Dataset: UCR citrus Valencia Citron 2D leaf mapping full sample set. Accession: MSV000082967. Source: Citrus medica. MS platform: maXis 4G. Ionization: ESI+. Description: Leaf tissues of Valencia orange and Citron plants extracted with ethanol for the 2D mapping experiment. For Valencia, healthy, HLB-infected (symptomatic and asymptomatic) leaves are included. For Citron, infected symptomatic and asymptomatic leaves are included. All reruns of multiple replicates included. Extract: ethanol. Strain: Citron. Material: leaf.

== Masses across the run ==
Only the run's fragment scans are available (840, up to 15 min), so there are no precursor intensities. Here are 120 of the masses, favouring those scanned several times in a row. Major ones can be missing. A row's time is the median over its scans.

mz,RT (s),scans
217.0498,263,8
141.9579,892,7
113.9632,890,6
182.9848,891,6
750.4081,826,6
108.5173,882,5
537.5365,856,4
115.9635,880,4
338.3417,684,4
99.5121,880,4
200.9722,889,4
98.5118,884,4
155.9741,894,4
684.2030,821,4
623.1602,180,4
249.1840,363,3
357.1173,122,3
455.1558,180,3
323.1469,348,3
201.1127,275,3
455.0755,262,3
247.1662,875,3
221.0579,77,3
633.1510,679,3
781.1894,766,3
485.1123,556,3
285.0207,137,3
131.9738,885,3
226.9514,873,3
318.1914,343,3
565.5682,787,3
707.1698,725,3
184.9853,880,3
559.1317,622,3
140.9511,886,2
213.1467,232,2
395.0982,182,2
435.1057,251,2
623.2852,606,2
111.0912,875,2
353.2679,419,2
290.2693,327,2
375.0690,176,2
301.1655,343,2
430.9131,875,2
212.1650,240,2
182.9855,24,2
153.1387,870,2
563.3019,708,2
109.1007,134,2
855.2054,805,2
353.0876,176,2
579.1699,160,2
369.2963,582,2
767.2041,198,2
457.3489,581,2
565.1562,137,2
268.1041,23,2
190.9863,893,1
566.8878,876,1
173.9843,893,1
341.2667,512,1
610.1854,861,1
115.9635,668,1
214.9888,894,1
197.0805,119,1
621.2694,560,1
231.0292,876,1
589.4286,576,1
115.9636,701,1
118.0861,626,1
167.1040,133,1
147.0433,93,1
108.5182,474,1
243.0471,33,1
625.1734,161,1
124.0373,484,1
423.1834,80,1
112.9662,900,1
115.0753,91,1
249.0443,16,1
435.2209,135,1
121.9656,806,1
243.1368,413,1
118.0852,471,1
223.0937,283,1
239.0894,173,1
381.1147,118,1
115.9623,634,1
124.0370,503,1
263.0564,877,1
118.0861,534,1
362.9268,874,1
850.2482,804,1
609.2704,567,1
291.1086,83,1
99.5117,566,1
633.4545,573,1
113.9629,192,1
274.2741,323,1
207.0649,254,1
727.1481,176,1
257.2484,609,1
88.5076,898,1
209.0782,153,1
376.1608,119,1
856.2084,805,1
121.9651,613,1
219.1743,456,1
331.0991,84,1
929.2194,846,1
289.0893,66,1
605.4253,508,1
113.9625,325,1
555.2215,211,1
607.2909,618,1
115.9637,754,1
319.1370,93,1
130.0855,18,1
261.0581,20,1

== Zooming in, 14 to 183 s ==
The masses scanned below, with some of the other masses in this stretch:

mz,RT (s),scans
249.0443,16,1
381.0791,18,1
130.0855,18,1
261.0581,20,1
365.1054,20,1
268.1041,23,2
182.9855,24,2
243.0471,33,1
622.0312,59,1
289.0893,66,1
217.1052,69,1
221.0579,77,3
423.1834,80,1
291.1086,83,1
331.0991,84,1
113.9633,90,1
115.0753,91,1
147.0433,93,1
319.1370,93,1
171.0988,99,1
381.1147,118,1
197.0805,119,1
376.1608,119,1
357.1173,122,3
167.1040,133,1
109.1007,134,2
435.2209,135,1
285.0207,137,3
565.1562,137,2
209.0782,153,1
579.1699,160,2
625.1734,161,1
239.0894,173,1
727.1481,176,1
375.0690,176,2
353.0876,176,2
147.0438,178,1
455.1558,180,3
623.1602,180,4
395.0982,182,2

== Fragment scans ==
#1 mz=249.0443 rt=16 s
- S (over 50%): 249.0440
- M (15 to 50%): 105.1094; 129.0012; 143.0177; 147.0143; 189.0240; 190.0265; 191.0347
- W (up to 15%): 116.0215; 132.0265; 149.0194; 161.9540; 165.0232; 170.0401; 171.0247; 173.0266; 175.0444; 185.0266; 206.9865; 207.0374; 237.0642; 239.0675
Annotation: Losses from the precursor: C2H4O2 to 189.0240, CH2O2 + H2O to 185.0266, C2H2O3 to 175.0444.

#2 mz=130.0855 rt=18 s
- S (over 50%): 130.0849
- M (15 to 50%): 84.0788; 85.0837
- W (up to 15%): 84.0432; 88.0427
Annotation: Composition C6H12NO2+; not identified further. This scan alone may not settle the call.

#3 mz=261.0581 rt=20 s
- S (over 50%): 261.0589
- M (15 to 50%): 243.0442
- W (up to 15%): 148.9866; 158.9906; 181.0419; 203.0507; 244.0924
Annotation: Ion formula probably C8H14NaO8+. This scan alone may not settle the call.

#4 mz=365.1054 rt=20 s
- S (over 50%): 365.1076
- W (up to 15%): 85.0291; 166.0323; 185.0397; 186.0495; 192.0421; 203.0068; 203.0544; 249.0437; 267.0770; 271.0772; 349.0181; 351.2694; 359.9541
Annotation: C12H22NaO11+; most likely C12H22O11 as [M+Na]+. No structure assigned.

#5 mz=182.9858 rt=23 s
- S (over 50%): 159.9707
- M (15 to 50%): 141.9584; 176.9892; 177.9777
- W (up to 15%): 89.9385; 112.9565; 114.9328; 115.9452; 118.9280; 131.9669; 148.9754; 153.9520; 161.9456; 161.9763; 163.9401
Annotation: Reads as inorganic or metal-containing ion. Confidence 0.80.

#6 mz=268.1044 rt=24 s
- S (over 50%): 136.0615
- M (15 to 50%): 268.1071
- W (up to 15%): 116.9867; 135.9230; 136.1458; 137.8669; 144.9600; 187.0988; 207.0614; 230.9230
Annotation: C10H14N5O4+; most likely C10H13N5O4 as [M+H]+. No structure assigned. This scan alone may not settle the call. Confidence 0.89.
Ranked candidates for C10H13N5O4 [M+H]+: Adenosine, Nc1ncnc2c1ncn2C1OC(CO)C(O)C1O: 27%; none of these: 73%
Assigned peaks: 136.0615 C5H6N5+ (loss of C5H8O4)

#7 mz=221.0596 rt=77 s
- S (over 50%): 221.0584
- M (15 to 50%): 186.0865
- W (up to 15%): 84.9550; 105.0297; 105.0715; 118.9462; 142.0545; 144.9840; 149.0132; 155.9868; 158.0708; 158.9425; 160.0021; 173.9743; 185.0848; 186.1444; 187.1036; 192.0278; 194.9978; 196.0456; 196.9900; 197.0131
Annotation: Composition C10H10ClN4+; not identified further. This scan alone may not settle the call.

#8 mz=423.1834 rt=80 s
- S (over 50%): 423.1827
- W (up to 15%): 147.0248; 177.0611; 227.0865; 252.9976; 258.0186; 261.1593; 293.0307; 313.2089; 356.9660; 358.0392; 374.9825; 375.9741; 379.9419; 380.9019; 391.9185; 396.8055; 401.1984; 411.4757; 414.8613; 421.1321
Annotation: Composition C16H32NaO11+; not identified further. Another ion of the same compound would help confirm this.

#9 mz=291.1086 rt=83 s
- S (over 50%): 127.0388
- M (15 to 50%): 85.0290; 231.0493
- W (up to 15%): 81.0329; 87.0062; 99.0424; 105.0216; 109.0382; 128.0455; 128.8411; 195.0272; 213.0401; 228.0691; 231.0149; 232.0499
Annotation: Composition C12H19O8+; not identified further. Confidence 1.00.
Ranked candidates for C12H20O9 [M+H-H2O]+: CC(C)OC1OC(COC(=O)CC(=O)O)C(O)C(O)C1O (in silico): 18%; none of these: 82%
Assigned peaks: 231.0493 C9H11O7+ (loss of C3H8O); 213.0401 C9H9O6+; 195.0272 C9H7O5+; 127.0388 C6H7O3+ (loss of C6H12O5); 99.0424 C5H7O2+ (loss of C7H12O6); 87.0062 C3H3O3+; 85.0290 C4H5O2+; 81.0329 C5H5O+

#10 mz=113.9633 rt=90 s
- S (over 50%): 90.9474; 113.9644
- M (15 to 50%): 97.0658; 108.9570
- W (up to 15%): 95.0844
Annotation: Reads as inorganic or metal-containing ion. This scan alone may not settle the call. Confidence 0.74.

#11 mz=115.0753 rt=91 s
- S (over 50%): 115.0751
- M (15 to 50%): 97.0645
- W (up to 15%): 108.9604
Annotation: C6H11O2+; most likely C6H10O2 as [M+H]+. No structure assigned. Confidence 0.91.
Ranked candidates for C6H10O2 [M+H]+: Gamma-Caprolactone, CCC1CCC(=O)O1: 10%; 2,3,4,5-tetrahydrooxepin-2-ol, OC1CCCC=CO1: 4%; none of these: 86%
Assigned peaks: 115.0751 precursor; 97.0645 C6H9O+ (loss of H2O)

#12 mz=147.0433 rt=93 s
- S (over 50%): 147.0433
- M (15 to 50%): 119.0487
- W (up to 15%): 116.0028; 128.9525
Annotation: Ion formula probably C9H7O2+. Confidence 0.77.
Assigned peaks: 147.0433 precursor; 119.0487 C8H7O+ (loss of CO)

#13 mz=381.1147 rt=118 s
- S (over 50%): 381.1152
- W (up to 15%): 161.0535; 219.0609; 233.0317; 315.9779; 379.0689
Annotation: Ion formula probably C16H22NaO9+. This scan alone may not settle the call.

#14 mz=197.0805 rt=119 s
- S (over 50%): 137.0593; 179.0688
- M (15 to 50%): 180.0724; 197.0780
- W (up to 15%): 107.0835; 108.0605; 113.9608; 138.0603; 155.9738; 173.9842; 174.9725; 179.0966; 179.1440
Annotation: C10H13O4+; most likely C10H12O4 as [M+H]+. No structure assigned. This scan alone may not settle the call. Confidence 0.84.
Ranked candidates for C10H12O4 [M+H]+: Xanthoxylin, COc1cc(O)c(C(C)=O)c(OC)c1: 12%; 4-acetyl-3,5-dihydroxy-6,6-dimethylcyclohexa-2,4-dien-1-one, CC(=O)C1=C(O)C(C)(C)C(=O)C=C1O: 5%; 2-acetyl-2,3,4,5-tetrahydrooxonine-6,9-dione, CC(=O)C1CCCC(=O)C=CC(=O)O1: 4%; none of these: 79%
Assigned peaks: 197.0780 precursor; 179.0688 C10H11O3+ (loss of H2O); 137.0593 C8H9O2+ (loss of C2H4O2)

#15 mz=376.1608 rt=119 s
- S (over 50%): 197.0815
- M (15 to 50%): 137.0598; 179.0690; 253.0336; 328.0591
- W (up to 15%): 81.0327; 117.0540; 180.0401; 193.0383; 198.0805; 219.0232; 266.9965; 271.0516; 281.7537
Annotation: C16H26NO9+; most likely C16H22O9 as [M+NH4]+. No structure assigned. Confidence 0.71.
Assigned peaks: 197.0815 C10H13O4+ (loss of C6H13NO5); 179.0690 C10H11O3+ (loss of C6H15NO6); 137.0598 C8H9O2+; 117.0540 C5H9O3+; 81.0327 C5H5O+

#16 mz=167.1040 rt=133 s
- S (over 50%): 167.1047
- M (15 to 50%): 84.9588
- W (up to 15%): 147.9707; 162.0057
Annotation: Ion formula probably C6H11N6+.

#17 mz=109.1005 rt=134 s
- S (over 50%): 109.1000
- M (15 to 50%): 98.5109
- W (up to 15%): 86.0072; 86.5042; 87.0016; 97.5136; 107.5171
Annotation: Ion formula probably C8H13+. This scan alone may not settle the call.

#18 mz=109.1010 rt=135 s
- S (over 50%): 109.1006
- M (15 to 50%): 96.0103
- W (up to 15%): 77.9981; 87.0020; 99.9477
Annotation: Ion formula probably C8H13+. This scan alone may not settle the call.

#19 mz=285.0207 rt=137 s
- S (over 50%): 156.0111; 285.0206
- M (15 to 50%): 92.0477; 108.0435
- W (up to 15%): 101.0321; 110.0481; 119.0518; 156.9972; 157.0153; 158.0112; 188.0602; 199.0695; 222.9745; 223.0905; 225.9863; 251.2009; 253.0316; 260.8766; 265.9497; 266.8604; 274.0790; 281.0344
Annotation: Tentatively Sulfaclozine, Nc1ccc(S(=O)(=O)Nc2cncc(Cl)n2)cc1 (C10H9ClN4O2S, [M+H]+). This scan alone may not settle the call. Confidence 0.52.
Ranked candidates for C10H9ClN4O2S [M+H]+: Sulfaclozine, Nc1ccc(S(=O)(=O)Nc2cncc(Cl)n2)cc1: 52%; Sulfachloropyridazine, Nc1ccc(S(=O)(=O)Nc2ccc(Cl)nn2)cc1: 33%; none of these: 15%
Assigned peaks: 285.0206 precursor; 158.0112 C5H5ClN3O+ (loss of C5H5NOS); 156.0111 C6H6NO2S+ (loss of C4H4ClN3); 108.0435 C6H6NO+ (loss of C4H4ClN3OS)

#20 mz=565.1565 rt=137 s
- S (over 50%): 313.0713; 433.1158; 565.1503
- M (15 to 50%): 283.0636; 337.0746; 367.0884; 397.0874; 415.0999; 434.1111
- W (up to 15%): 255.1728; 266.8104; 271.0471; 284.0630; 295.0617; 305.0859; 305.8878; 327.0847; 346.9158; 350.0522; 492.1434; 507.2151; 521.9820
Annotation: Composition C26H29O14+; not identified further. Confidence 0.99.
Assigned peaks: 565.1503 precursor; 415.0999 C21H19O9+ (loss of C5H10O5); 397.0874 C21H17O8+ (loss of C5H12O6); 367.0884 C13H19O12+ (loss of C13H10O2); 337.0746 C12H17O11+; 327.0847 C18H15O6+; 313.0713 C17H13O6+; 305.0859 C12H17O9+; 295.0617 C17H11O5+; 283.0636 C9H15O10+; 255.1728 C18H23O+

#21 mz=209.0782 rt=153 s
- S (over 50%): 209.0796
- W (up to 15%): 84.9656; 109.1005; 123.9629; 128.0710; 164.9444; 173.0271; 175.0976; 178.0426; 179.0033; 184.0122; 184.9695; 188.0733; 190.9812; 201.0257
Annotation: Ion formula probably C9H14NaO4+. Another ion of the same compound would help confirm this.

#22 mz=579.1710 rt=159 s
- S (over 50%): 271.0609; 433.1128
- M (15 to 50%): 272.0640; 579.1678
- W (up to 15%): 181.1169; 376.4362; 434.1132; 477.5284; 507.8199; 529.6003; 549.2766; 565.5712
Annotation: C27H31O14+; most likely C27H30O14 as [M+H]+. No structure assigned. This scan alone may not settle the call. Confidence 0.78.
Assigned peaks: 579.1678 precursor; 433.1128 C21H21O10+ (loss of C6H10O4); 271.0609 C15H11O5+

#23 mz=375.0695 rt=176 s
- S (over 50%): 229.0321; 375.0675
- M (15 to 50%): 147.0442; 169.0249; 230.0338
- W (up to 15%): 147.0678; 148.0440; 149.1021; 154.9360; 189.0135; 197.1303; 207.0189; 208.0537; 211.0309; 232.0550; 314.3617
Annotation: C16H16NaO9+; most likely C16H16O9 as [M+Na]+. No structure assigned. Confidence 0.95.
Ranked candidates for C16H16O9 [M+Na]+: COC(=O)C(CC(=O)O)C(OC(=O)C=Cc1ccc(O)cc1)C(=O)O (in silico): 10%; COC(=O)CC(C(=O)O)C(OC(=O)C=Cc1ccc(O)cc1)C(=O)O: 9%; none of these: 81%
Assigned peaks: 375.0675 precursor; 169.0249 C9H6NaO2+; 147.0442 C9H7O2+

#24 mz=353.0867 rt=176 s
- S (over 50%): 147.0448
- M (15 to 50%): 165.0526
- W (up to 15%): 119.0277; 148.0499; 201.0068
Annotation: Comes out with scan 23, and the two masses fit one molecule, C16H16O9, as [M+Na]+ there and [M+H]+ here. That would make the ion C16H17O9+.
Assigned peaks: 147.0448 C9H7O2+

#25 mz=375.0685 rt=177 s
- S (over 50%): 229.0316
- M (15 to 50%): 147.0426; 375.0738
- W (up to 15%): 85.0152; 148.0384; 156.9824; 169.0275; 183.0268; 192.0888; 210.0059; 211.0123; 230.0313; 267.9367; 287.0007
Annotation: C16H16NaO9+; most likely C16H16O9 as [M+Na]+. No structure assigned. Confidence 0.94.
Ranked candidates for C16H16O9 [M+Na]+: COC(=O)C(CC(=O)O)C(OC(=O)C=Cc1ccc(O)cc1)C(=O)O (in silico): 10%; COC(=O)CC(C(=O)O)C(OC(=O)C=Cc1ccc(O)cc1)C(=O)O: 9%; none of these: 81%
Assigned peaks: 229.0316 C7H10NaO7+ (loss of C9H6O2)

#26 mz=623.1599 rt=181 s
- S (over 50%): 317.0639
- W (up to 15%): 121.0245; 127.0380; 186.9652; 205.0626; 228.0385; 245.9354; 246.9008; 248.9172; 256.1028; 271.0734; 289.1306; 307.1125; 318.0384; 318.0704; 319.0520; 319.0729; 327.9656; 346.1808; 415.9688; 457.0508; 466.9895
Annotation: Composition C28H31O16+; not identified further. Confidence 0.96.
Assigned peaks: 317.0639 C16H13O7+; 271.0734 C19H11O2+; 127.0380 C6H7O3+

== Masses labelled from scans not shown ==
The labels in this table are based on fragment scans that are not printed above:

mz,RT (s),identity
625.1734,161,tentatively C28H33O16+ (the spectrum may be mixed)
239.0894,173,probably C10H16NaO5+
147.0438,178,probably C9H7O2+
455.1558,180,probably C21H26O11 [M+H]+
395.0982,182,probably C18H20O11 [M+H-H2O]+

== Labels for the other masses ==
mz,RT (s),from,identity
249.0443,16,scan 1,unassigned
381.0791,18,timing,probably [M+K]+ of the molecule that gives 365.1054 (C12H22O11)
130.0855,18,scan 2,probably C6H12NO2+
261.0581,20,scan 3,tentatively C8H14NaO8+
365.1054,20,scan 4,probably C12H22O11 [M+Na]+
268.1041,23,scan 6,probably C10H13N5O4 [M+H]+
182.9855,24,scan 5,probably an inorganic or metal-containing ion
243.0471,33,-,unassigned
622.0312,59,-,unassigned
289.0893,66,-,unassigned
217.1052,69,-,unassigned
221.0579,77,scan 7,probably C10H10ClN4+
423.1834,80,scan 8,probably C16H32NaO11+
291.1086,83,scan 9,C12H19O8+
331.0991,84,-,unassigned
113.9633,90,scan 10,probably an inorganic or metal-containing ion
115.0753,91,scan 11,probably C6H10O2 [M+H]+
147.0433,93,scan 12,tentatively C9H7O2+
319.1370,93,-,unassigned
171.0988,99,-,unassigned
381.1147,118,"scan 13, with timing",probably [M+Na]+ of the molecule that gives 376.1608 (C16H22O9)
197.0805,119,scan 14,probably C10H12O4 [M+H]+
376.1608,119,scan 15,probably C16H22O9 [M+NH4]+
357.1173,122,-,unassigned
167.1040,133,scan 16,tentatively C6H11N6+
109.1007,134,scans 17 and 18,tentatively C8H13+
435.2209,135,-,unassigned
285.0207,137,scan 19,"tentatively Sulfaclozine, C10H9ClN4O2S [M+H]+, often an added standard"
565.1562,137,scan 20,C26H29O14+
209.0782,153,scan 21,tentatively C9H14NaO4+
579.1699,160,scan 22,probably C27H30O14 [M+H]+
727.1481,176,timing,probably [2M+Na]+ of the molecule that gives 353.0876 (C16H16O9)
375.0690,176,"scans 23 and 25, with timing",probably [M+Na]+ of the molecule that gives 353.0876 (C16H16O9)
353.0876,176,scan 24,probably C16H16O9 [M+H]+
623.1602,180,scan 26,C28H31O16+

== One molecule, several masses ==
- At 20 s, 2 masses probably come from one molecule, C12H22O11: 365.1054 [M+Na]+ and 381.0791 [M+K]+.
- At 119 s, 2 masses probably come from one molecule, C16H22O9: 376.1608 [M+NH4]+ and 381.1147 [M+Na]+.
- At 176 s, 3 masses probably come from one molecule, C16H16O9: 353.0876 [M+H]+, 375.0690 [M+Na]+ and 727.1481 [2M+Na]+.